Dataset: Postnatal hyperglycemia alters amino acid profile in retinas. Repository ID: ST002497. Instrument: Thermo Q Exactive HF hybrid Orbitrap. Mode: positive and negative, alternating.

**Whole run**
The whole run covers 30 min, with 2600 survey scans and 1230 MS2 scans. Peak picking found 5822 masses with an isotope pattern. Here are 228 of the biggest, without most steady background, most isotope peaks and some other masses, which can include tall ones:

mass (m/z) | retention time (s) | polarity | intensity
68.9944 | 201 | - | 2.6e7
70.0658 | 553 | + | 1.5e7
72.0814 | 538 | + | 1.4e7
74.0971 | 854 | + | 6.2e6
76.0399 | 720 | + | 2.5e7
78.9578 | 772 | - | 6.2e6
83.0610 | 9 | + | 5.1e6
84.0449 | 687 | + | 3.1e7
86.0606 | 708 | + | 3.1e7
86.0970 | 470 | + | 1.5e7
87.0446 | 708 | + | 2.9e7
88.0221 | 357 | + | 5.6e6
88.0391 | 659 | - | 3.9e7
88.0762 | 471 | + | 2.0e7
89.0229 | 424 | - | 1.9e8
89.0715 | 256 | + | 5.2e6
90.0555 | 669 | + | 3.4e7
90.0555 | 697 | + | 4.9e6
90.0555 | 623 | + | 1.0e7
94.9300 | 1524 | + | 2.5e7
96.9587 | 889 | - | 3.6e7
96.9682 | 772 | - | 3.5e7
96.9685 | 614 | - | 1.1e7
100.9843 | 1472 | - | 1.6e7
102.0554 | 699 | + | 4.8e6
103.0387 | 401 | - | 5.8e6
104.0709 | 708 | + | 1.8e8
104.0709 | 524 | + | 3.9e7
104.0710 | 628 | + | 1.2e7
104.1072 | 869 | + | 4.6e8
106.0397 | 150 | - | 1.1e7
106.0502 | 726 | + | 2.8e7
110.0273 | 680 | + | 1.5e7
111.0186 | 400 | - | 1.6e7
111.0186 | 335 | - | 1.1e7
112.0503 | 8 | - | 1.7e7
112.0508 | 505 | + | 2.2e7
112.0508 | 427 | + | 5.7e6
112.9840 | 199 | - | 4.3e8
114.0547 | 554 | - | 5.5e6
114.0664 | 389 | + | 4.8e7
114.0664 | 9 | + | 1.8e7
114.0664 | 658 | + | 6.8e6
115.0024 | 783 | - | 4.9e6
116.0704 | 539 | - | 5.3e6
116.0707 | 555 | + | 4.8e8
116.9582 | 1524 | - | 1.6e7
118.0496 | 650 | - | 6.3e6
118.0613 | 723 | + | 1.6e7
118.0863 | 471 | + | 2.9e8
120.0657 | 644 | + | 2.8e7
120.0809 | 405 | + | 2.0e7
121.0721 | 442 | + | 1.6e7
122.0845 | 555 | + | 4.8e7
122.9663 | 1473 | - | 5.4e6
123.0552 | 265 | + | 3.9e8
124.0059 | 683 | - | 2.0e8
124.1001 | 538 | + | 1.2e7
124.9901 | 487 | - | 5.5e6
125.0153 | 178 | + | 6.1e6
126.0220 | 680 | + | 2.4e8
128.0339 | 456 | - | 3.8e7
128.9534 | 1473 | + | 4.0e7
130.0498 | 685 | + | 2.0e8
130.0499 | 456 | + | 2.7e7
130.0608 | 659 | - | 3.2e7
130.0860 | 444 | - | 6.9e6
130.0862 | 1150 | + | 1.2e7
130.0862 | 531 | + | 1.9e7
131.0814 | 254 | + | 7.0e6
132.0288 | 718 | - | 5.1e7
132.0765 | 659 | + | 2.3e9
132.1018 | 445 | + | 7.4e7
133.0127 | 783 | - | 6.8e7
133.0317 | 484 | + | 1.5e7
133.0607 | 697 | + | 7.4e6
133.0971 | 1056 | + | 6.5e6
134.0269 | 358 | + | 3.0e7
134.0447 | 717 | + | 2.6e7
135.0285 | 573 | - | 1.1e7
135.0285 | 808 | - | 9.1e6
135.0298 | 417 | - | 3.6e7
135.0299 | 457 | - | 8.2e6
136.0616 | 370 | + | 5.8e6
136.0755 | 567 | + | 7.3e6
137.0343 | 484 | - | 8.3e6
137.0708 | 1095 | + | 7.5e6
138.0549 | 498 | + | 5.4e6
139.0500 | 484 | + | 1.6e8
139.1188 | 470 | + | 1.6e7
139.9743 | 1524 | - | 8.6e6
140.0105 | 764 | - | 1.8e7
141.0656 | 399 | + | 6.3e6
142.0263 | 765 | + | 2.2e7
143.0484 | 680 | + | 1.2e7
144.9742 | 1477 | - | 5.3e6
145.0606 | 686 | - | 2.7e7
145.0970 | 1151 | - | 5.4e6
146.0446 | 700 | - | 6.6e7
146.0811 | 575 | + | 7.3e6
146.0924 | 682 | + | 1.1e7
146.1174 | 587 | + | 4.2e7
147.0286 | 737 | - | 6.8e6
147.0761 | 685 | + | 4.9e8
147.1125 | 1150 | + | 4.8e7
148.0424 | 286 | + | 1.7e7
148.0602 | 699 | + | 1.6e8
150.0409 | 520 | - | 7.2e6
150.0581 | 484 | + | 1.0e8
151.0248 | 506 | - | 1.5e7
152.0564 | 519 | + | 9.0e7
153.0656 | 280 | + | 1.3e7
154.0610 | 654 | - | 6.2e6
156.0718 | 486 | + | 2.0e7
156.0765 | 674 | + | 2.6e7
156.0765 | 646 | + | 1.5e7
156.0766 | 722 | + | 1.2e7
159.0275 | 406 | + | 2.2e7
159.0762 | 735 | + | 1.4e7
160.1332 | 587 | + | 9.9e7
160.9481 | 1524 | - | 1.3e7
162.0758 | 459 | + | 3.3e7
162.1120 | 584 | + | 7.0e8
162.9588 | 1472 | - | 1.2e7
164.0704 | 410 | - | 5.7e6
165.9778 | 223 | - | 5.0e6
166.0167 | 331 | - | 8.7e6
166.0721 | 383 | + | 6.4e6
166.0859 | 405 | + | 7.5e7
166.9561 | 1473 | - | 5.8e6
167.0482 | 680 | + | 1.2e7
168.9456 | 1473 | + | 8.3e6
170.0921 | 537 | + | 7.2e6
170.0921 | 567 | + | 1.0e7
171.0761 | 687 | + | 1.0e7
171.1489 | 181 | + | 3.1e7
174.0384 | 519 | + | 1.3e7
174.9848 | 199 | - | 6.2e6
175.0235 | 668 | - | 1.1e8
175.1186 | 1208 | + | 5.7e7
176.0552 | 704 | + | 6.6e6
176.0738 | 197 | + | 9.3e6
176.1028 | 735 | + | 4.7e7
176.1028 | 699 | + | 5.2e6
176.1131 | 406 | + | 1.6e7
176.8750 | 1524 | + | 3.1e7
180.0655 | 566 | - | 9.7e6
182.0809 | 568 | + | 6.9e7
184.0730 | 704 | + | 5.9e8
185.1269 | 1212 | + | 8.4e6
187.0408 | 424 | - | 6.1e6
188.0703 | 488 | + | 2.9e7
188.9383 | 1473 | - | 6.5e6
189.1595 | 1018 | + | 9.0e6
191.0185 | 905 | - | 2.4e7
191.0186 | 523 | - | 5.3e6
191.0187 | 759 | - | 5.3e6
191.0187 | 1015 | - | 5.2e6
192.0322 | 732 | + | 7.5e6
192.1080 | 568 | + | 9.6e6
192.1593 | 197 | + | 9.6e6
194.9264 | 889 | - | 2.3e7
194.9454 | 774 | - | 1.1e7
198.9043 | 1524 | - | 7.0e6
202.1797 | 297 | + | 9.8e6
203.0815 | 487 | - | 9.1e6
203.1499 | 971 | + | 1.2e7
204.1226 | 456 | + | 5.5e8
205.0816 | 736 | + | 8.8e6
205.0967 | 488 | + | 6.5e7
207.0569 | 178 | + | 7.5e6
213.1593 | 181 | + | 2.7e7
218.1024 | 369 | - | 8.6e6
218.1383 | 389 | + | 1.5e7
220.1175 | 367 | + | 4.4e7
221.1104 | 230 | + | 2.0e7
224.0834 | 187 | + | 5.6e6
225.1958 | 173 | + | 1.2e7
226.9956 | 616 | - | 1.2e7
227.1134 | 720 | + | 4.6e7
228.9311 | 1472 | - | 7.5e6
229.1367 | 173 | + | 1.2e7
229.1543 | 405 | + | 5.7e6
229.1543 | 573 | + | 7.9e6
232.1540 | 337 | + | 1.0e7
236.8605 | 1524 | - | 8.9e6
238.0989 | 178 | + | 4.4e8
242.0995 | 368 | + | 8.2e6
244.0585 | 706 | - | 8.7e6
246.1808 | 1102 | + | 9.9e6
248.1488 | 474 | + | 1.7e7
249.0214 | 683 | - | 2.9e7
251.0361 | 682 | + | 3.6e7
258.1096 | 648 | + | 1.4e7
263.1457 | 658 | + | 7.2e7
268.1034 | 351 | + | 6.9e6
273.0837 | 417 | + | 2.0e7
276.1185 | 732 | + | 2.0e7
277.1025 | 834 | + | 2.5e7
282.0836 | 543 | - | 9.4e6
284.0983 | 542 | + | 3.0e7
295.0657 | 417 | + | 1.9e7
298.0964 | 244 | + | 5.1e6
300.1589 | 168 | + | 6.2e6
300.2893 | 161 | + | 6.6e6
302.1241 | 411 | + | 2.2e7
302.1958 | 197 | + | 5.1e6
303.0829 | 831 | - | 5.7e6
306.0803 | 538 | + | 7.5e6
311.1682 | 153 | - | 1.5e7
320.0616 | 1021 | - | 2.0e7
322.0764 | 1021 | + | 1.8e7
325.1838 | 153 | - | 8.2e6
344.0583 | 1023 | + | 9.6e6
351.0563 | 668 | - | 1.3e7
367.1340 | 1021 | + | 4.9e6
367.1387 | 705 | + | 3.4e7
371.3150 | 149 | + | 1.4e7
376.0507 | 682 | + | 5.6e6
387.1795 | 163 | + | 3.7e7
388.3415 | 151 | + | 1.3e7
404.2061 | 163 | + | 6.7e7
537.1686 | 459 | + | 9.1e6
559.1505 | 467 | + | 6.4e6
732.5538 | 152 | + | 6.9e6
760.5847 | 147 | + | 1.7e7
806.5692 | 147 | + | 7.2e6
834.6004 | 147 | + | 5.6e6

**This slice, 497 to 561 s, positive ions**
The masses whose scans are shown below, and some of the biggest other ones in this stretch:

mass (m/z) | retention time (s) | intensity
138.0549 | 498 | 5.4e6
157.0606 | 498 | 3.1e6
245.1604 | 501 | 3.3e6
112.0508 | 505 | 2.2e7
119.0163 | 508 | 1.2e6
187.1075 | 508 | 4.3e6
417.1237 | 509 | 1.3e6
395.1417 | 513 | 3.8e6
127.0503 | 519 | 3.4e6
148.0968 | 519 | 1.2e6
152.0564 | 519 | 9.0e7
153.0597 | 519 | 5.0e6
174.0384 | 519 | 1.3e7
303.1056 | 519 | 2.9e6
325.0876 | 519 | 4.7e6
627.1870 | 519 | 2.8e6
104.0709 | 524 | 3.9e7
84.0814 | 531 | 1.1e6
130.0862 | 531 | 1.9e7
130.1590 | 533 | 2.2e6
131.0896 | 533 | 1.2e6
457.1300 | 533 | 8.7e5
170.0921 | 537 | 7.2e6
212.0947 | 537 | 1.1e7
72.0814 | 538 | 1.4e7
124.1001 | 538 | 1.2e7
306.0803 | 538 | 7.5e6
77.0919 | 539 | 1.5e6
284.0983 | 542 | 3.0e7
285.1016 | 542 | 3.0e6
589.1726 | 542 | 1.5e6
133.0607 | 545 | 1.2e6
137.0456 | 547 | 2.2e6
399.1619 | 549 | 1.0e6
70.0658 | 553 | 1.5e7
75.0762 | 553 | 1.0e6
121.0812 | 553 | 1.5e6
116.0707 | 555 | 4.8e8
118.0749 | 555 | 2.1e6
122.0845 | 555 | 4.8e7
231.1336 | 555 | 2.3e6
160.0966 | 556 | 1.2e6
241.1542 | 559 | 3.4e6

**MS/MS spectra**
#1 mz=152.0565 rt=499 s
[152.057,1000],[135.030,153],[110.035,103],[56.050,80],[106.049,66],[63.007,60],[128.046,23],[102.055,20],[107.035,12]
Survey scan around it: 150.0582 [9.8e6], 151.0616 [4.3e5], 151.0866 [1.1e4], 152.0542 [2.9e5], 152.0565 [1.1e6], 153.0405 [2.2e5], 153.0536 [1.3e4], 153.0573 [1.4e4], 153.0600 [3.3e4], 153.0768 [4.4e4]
Ion formula C5H6N5O+; adduct and structure open. Estimated probability 1.00. Likely class: Imidazopyrimidines.
Peak formulas, by exact mass: m/z 152.057 precursor; m/z 135.030 C5H3N4O+ loss of NH3; m/z 110.035 C4H4N3O+ loss of CH2N2; m/z 107.035 C4H3N4+ loss of CH3NO; m/z 56.050 C3H6N+ loss of C2N4O

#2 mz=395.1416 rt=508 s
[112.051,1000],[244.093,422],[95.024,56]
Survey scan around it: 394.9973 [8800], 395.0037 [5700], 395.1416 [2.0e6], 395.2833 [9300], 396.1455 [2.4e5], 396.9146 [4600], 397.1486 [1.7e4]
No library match. Tentative formulas, best first: C14H19N8O6+, score 0.08. Small ions: 112.051 C4H6N3O+, 95.024 C4H3N2O+.

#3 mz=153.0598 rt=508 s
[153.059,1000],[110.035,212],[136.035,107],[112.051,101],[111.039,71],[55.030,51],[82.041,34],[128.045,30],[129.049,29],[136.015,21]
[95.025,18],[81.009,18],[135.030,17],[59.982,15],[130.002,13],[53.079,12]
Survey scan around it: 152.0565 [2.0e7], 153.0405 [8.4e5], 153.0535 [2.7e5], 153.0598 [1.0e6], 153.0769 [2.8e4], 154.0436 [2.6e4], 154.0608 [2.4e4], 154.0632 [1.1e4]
Ion formula C5H6N5O+; adduct and structure open. The selected precursor is its M+1 isotope peak. Estimated probability 0.98. The spectrum may be mixed.

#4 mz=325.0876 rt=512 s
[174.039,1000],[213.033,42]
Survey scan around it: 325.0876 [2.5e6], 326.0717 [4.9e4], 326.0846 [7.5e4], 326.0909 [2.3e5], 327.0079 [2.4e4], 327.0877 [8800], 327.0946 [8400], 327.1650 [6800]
This mass peaks at the same time as that of scan 1, and together they fit one molecule, C5H5N5O, as [M+H]+ there and [2M+Na]+ here. The ion is then C10H10N10NaO2+.
Peak formulas, by exact mass: m/z 174.039 C5H5N5NaO+ loss of C5H5N5O

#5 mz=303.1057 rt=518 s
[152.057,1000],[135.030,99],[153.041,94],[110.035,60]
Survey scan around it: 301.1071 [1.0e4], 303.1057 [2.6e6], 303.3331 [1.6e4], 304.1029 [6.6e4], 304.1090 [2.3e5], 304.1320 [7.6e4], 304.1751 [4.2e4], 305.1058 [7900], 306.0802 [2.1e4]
This mass peaks at the same time as that of scan 1, and the two masses fit one molecule, C5H5N5O, as [M+H]+ there and [2M+H]+ here. That would make the ion C10H11N10O2+.
Peak formulas, by exact mass: m/z 153.041 C5H5N4O2+ loss of C5H6N6; m/z 152.057 C5H6N5O+ loss of C5H5N5O; m/z 135.030 C5H3N4O+ loss of C5H8N6O; m/z 110.035 C4H4N3O+ loss of C6H7N7O

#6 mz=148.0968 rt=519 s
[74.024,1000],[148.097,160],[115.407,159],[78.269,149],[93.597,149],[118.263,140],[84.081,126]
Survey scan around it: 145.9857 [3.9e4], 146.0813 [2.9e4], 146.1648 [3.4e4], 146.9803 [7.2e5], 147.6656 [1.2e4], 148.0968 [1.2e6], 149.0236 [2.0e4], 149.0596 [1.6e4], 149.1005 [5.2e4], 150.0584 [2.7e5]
Ion formula C6H14NO3+; adduct and structure open. Estimated probability 1.00.
Peak formulas, by exact mass: m/z 148.097 precursor; m/z 84.081 C5H10N+ loss of CH2O2 + H2O; m/z 74.024 C2H4NO2+ loss of C4H10O

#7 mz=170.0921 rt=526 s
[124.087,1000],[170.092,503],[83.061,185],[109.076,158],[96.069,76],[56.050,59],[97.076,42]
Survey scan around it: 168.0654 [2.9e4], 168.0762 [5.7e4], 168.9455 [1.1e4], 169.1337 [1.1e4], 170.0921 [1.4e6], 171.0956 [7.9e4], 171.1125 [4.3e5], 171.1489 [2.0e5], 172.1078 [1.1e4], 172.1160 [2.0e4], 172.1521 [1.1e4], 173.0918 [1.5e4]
[M+H]+ of C7H11N3O2, probably 1-Methyl-L-histidine, Cn1cnc(CC(N)C(=O)O)c1. Estimated probability 0.88. Likely class: Carboxylic acids and derivatives.
Chance of each structure for C7H11N3O2 [M+H]+: 1-Methyl-L-histidine, Cn1cnc(CC(N)C(=O)O)c1 (88%); none of these (12%)
Peak formulas, by exact mass: m/z 170.092 precursor; m/z 124.087 C6H10N3+ loss of CH2O2; m/z 109.076 C6H9N2+ loss of CH3NO2; m/z 97.076 C5H9N2+ from *Cc1cn(C)cn1; m/z 83.061 C4H7N2+ from *c1cn(C)cn1; m/z 56.050 C3H6N+ loss of C4H6N2O2

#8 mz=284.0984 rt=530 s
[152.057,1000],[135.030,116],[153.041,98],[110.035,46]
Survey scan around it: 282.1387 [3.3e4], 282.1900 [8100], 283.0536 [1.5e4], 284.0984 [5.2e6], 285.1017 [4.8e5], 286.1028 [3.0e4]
Likely formula C10H13N5O5 ([M+H]+, ion C10H14N5O5+). Estimated probability 1.00.
Chance of each structure for C10H13N5O5 [M+H]+: Guanosine, Nc1nc2c(ncn2C2OC(CO)C(O)C2O)c(=O)[nH]1 (43%); none of these (57%)
Peak formulas, by exact mass: m/z 153.041 C5H5N4O2+ loss of C5H9NO3; m/z 152.057 C5H6N5O+ loss of C5H8O4; m/z 135.030 C5H3N4O+ loss of C5H11NO4; m/z 110.035 C4H4N3O+ loss of C6H10N2O4

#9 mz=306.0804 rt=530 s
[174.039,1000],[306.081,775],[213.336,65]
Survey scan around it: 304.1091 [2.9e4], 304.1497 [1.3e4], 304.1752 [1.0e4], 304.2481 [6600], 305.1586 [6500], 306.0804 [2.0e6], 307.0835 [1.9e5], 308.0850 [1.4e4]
Comes out with scan 8, and together they fit one molecule, C10H13N5O5, as [M+H]+ there and [M+Na]+ here. That would make the ion C10H13N5NaO5+.
Peak formulas, by exact mass: m/z 306.081 precursor; m/z 174.039 C5H5N5NaO+ loss of C5H8O4

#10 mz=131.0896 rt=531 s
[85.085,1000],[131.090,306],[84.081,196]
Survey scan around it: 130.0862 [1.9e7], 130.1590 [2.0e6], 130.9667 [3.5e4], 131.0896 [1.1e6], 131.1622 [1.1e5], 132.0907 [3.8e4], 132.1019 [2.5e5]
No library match. Formula: undetermined. Neutral losses: CH2O2 to 85.085.

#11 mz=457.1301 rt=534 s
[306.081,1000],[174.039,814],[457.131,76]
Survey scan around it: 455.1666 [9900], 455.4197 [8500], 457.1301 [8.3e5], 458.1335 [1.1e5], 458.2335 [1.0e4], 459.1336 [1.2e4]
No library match. Tentative formulas, best first: C12H27N4NaO11P+, score 0.20.

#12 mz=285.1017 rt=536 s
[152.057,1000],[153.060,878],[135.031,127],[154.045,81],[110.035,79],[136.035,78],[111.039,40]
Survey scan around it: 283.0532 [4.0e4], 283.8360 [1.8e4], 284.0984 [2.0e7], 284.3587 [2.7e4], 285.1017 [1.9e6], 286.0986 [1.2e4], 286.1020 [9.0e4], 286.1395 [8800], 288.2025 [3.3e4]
Likely formula C10H13N5O5 ([M+H]+, ion C10H14N5O5+). The selected precursor is its M+1 isotope peak. Estimated probability 0.93.

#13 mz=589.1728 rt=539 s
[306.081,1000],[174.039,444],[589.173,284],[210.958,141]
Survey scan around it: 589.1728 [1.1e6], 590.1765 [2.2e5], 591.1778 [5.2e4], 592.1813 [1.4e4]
Comes out with scan 8, and the two masses fit one molecule, C10H13N5O5, as [M+H]+ there and [2M+Na]+ here. That would make the ion C20H26N10NaO10+.
Peak formulas, by exact mass: m/z 589.173 precursor; m/z 174.039 C5H5N5NaO+

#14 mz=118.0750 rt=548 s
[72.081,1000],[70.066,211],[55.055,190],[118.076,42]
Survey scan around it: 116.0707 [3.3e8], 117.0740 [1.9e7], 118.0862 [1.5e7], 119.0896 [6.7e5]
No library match. Formula: undetermined. Small ions: 72.081 C4H10N+, 70.066 C4H8N+. Possible markers: 70.066 (proline immonium). The spectrum may be mixed.

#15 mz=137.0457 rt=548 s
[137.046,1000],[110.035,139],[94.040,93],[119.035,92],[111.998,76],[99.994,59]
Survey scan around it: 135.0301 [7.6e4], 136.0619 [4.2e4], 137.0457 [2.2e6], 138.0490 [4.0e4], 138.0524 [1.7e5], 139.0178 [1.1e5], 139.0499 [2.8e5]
Likely formula C5H4N4O ([M+H]+, ion C5H5N4O+). Estimated probability 0.87.
Chance of each structure for C5H4N4O [M+H]+: Hypoxanthine, Oc1ncnc2nc[nH]c12 (38%); Allopurinol, Oc1ncnc2n[nH]cc12 (18%); 3-hydroxyimidazo[4,5-b]pyrazine, On1cnc2nccnc21 (12%); none of these (32%)
Peak formulas, by exact mass: m/z 137.046 precursor; m/z 119.035 C5H3N4+ loss of H2O; m/z 110.035 C4H4N3O+ loss of HCN; m/z 94.040 C4H4N3+ loss of HNCO

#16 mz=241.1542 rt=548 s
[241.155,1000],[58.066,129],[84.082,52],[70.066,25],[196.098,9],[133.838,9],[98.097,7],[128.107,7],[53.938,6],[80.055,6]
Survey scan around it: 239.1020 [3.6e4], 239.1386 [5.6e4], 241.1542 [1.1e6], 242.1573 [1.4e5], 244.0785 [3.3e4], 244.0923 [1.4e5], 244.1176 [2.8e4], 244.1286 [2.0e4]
Ion formula C12H21N2O3+; adduct and structure open. Estimated probability 1.00.
Peak formulas, by exact mass: m/z 241.155 precursor; m/z 196.098 C10H14NO3+ loss of C2H7N; m/z 128.107 C7H14NO+ loss of C5H7NO2; m/z 98.097 C6H12N+ loss of C6H9NO3; m/z 84.082 C5H10N+ loss of C7H11NO3; m/z 70.066 C4H8N+ loss of C8H13NO3; m/z 58.066 C3H8N+ loss of C9H13NO3

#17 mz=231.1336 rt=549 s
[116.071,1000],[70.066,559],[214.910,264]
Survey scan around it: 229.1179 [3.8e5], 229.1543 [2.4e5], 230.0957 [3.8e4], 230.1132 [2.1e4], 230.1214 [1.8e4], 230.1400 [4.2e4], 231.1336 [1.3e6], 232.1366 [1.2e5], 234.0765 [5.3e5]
Ion formula C10H19N2O4+; adduct and structure open. Estimated probability 1.00.
Peak formulas, by exact mass: m/z 116.071 C5H10NO2+ loss of C5H9NO2; m/z 70.066 C4H8N+ loss of C6H11NO4

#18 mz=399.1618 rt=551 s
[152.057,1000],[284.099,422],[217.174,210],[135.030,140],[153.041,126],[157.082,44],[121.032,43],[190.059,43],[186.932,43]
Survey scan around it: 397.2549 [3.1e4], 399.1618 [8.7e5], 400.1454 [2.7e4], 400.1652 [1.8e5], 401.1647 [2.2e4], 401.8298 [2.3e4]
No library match. Tentative formulas, best first: C15H23N6O7+, score 0.48. Small ions: 135.030 C5H3N4O+.

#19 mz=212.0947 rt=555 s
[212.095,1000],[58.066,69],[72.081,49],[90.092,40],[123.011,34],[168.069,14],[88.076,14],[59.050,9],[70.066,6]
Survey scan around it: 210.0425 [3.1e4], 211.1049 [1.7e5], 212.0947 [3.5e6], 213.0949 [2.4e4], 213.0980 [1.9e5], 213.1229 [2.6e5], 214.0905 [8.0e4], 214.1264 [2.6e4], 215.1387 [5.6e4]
Ion formula C7H18NO4S+; adduct and structure open. Estimated probability 1.00. Likely class: Organic sulfonic acids and derivatives.
Peak formulas, by exact mass: m/z 212.095 precursor; m/z 168.069 C5H14NO3S+ loss of C2H4O; m/z 123.011 C3H7O3S+ loss of C4H11NO; m/z 90.092 C4H12NO+ loss of C3H6O3S; m/z 88.076 C4H10NO+ loss of C3H8O3S; m/z 72.081 C4H10N+ loss of C3H8O4S; m/z 70.066 C4H8N+; m/z 59.050 C3H7O+ loss of C4H11NO3S; m/z 58.066 C3H8N+ loss of C4H10O4S

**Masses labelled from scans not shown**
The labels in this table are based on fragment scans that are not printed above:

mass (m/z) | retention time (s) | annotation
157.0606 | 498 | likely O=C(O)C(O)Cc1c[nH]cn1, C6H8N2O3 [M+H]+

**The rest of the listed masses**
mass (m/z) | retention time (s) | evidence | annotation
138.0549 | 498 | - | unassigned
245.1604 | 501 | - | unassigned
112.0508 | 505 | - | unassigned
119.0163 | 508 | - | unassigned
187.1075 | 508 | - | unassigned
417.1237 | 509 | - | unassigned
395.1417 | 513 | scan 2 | unassigned
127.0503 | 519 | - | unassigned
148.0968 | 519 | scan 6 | C6H14NO3+
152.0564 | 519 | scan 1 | C5H6N5O+, which with 174.0384, 303.1056 and 325.0876 fits [M+H]+ of C5H5N5O
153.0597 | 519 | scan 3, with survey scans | probably an isotope peak of 152.0564
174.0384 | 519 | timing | probably [M+Na]+ of the molecule that gives 152.0564 (C5H5N5O)
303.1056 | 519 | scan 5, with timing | probably [2M+H]+ of the molecule that gives 152.0564 (C5H5N5O)
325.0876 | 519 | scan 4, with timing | probably [2M+Na]+ of the molecule that gives 152.0564 (C5H5N5O)
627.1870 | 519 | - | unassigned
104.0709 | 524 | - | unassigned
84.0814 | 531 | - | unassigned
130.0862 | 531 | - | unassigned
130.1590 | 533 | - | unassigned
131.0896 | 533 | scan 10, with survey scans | probably an isotope peak of 130.0862
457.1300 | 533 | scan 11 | unassigned
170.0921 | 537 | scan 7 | likely 1-Methyl-L-histidine, C7H11N3O2 [M+H]+
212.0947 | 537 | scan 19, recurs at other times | C7H18NO4S+ (perhaps background, or a peak's tail)
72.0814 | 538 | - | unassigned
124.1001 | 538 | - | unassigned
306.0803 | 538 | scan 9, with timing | probably [M+Na]+ of the molecule that gives 284.0983 (C10H13N5O5)
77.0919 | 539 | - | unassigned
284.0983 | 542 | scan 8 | probably C10H13N5O5 [M+H]+
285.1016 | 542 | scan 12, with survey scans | probably an isotope peak of 284.0983
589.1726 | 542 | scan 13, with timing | probably [2M+Na]+ of the molecule that gives 284.0983 (C10H13N5O5)
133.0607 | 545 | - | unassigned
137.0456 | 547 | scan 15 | probably C5H4N4O [M+H]+
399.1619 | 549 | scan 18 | unassigned
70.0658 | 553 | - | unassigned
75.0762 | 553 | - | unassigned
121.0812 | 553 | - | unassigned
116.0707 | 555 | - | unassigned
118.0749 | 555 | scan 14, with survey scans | probably an isotope peak of 116.0707
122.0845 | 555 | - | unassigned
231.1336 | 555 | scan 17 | C10H19N2O4+
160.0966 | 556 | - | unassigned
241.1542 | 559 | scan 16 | C12H21N2O3+

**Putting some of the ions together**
- At 519 s, 4 masses probably come from one molecule, C5H5N5O: 152.0564 [M+H]+, 174.0384 [M+Na]+, 303.1056 [2M+H]+ and 325.0876 [2M+Na]+.
- At 542 s, 3 masses probably come from one molecule, C10H13N5O5: 284.0983 [M+H]+, 306.0803 [M+Na]+ and 589.1726 [2M+Na]+.